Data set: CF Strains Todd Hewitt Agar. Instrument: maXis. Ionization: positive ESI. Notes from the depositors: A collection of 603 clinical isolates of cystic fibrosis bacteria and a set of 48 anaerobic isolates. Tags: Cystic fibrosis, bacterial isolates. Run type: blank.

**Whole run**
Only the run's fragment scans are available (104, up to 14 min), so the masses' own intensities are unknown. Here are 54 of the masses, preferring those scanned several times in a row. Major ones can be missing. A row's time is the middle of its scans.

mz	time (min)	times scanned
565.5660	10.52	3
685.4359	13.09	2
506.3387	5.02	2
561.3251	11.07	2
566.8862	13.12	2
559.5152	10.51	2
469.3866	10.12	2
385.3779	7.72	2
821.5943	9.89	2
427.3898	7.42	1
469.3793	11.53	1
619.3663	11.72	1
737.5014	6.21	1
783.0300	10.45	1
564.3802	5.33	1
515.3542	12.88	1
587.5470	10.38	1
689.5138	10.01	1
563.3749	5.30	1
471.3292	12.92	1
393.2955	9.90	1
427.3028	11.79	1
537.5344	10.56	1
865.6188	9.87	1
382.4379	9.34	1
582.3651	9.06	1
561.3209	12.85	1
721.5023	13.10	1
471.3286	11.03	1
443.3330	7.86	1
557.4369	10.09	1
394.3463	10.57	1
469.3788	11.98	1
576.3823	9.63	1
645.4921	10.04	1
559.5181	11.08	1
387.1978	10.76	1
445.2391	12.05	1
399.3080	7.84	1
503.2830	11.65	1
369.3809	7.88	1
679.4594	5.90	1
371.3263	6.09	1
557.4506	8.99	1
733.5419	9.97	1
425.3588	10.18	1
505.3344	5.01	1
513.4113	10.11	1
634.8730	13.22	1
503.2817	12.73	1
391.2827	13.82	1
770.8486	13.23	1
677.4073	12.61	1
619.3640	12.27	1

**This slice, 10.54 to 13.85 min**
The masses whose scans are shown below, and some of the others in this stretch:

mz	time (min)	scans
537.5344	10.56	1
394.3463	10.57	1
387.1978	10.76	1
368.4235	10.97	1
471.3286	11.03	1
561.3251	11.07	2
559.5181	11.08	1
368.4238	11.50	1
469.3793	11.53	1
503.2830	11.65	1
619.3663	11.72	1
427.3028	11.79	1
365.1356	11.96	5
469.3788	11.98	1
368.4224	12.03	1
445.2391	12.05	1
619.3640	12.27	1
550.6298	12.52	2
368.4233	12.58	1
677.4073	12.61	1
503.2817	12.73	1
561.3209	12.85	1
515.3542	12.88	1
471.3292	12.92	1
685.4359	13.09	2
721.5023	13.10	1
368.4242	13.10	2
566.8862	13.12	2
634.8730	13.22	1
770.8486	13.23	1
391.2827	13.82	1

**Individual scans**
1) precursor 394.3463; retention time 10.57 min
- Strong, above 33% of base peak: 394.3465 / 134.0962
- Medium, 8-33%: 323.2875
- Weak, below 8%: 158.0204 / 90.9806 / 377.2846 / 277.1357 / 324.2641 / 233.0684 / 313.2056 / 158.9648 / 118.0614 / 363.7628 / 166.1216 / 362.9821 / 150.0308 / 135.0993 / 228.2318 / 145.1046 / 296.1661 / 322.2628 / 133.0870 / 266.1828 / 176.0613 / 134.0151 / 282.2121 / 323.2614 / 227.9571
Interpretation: The ion is C28H44N+. A better scan would help confirm this.

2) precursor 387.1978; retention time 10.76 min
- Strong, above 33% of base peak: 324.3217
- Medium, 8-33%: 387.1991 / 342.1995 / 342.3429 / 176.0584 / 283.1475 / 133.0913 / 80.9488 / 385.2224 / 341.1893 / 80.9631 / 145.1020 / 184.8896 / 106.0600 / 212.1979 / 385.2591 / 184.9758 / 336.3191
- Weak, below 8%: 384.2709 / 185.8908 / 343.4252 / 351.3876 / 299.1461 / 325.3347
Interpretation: Losses from the precursor: CH2O2 to 341.1893. By mass alone: 145.1020 C11H13+.

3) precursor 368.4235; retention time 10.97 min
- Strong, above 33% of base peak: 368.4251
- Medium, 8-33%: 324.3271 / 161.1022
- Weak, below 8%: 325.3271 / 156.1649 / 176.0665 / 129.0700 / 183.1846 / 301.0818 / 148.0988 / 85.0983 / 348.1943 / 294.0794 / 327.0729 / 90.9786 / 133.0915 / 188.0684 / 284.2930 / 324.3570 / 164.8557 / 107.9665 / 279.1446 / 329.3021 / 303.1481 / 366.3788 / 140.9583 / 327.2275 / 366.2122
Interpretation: Ion formula probably C25H54N+. A better scan would help confirm this.

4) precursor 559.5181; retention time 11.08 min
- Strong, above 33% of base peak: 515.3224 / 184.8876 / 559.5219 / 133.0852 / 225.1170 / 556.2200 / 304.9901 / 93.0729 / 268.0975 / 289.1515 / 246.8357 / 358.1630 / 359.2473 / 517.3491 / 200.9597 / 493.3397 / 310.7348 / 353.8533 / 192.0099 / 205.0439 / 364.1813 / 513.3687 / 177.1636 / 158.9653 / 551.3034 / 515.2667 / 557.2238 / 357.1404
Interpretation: Ion formula probably C34H68N2NaO2+. Another ion of the same compound would help confirm this. Much of the strong signal is not assigned to this ion.

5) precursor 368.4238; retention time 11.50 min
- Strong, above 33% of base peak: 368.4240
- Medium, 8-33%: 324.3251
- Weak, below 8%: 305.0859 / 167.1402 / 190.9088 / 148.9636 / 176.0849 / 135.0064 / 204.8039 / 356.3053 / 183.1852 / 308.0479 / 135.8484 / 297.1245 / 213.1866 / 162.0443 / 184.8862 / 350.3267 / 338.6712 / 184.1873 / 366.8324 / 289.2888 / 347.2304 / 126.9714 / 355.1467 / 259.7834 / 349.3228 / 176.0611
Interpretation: Ion formula probably C25H54N+. A better scan would help confirm this.

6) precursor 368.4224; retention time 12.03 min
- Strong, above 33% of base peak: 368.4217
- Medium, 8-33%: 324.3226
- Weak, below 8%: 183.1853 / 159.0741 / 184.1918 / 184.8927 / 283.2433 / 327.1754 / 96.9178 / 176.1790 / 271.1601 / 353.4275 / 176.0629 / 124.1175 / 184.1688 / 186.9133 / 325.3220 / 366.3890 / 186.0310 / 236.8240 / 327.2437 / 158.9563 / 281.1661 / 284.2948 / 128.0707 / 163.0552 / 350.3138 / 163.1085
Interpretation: Ion formula probably C25H54N+. A better scan would help confirm this.

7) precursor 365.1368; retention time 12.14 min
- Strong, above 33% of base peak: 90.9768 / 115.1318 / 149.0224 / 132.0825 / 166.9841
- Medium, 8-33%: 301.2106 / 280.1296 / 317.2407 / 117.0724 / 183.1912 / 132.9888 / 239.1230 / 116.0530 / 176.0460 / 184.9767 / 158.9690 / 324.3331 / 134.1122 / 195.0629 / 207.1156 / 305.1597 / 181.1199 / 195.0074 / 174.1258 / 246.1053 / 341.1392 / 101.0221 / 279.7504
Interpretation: Ion formula probably C20H22NaO5+. A better scan would help confirm this. Much of the strong signal is not assigned to this ion.

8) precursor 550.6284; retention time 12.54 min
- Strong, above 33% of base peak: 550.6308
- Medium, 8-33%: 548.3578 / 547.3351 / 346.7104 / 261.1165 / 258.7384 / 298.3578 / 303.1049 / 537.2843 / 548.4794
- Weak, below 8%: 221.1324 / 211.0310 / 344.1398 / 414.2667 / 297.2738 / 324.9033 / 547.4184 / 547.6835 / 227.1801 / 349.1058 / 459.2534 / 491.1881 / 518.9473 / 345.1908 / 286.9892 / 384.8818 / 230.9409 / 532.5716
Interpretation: Ion formula probably C38H80N+.

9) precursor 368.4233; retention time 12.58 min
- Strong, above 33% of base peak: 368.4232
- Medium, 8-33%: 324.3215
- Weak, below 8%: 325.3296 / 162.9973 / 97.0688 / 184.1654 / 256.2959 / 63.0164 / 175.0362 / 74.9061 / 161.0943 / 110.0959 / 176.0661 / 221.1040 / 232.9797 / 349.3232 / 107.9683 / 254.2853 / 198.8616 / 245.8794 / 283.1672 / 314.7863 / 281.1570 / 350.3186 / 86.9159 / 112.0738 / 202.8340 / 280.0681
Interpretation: Ion formula probably C25H54N+. A better scan would help confirm this.

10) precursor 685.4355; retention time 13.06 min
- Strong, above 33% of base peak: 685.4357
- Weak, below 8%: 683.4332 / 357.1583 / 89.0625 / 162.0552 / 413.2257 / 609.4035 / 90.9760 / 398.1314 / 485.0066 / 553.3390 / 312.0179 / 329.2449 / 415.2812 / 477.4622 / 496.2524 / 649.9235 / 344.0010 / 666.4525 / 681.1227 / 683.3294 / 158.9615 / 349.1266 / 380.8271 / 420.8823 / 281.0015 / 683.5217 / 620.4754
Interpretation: The ion is C42H63NaO4P+. Another ion of the same compound would help confirm this.

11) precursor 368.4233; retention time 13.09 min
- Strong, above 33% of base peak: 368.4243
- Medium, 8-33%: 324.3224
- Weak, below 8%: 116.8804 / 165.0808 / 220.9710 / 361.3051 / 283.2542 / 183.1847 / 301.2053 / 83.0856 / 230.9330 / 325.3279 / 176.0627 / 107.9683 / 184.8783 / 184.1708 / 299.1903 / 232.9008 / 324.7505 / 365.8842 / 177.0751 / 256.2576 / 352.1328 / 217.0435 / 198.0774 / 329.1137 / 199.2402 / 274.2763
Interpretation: Ion formula probably C25H54N+. A better scan would help confirm this.

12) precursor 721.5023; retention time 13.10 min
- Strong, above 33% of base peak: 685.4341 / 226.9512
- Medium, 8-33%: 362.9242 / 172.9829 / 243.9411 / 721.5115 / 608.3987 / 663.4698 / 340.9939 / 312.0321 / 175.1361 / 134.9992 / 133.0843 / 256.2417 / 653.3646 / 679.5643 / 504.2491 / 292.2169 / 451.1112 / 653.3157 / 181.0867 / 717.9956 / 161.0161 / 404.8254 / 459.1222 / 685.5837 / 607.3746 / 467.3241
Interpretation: Ion formula probably C38H74O10P+. A better scan would help confirm this. Much of the strong signal is not assigned to this ion.

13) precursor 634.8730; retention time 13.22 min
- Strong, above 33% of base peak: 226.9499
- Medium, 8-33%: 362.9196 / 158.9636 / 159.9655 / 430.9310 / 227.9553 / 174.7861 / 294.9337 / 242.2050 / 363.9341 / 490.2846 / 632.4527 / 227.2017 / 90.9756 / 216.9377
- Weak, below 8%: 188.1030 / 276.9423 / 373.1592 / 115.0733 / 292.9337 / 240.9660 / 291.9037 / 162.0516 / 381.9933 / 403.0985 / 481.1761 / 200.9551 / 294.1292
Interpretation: Likely salt cluster ion. A better scan would help confirm this.

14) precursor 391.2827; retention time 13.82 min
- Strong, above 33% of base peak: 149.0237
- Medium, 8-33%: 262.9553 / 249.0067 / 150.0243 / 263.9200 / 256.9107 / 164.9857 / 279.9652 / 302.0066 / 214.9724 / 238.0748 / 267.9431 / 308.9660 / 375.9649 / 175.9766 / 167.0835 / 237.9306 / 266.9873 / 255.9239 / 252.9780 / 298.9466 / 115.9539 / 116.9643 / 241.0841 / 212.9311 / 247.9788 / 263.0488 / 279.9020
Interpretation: Ion formula probably C24H39O4+. A better scan would help confirm this. Much of the strong signal is not assigned to this ion.

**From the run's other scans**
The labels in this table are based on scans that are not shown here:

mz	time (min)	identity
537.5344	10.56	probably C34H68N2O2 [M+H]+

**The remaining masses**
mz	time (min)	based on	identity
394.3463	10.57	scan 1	probably C28H44N+
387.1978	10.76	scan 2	unlabelled
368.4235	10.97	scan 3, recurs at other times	tentatively C25H54N+ (perhaps background, or a peak's tail)
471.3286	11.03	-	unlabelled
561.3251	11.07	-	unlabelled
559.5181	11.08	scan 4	tentatively C34H68N2NaO2+ (the spectrum may be mixed)
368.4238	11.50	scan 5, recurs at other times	tentatively C25H54N+ (perhaps background, or a peak's tail)
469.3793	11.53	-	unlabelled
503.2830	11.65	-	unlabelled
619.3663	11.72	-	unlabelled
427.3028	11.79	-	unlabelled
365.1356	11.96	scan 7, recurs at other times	tentatively C20H22NaO5+ (the spectrum may be mixed) (perhaps background, or a peak's tail)
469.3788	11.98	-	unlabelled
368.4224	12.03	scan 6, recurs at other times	tentatively C25H54N+ (perhaps background, or a peak's tail)
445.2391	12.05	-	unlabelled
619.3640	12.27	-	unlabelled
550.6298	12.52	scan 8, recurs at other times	tentatively C38H80N+ (perhaps background, or a peak's tail)
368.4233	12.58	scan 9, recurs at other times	tentatively C25H54N+ (perhaps background, or a peak's tail)
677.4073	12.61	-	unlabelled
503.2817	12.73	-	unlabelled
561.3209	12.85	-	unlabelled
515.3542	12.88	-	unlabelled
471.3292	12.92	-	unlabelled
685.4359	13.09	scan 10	probably C42H63NaO4P+
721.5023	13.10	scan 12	tentatively C38H74O10P+ (the spectrum may be mixed)
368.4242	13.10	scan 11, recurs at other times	tentatively C25H54N+ (perhaps background, or a peak's tail)
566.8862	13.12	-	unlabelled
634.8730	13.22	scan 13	probably a salt cluster ion
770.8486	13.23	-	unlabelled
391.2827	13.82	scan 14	tentatively C24H39O4+ (the spectrum may be mixed)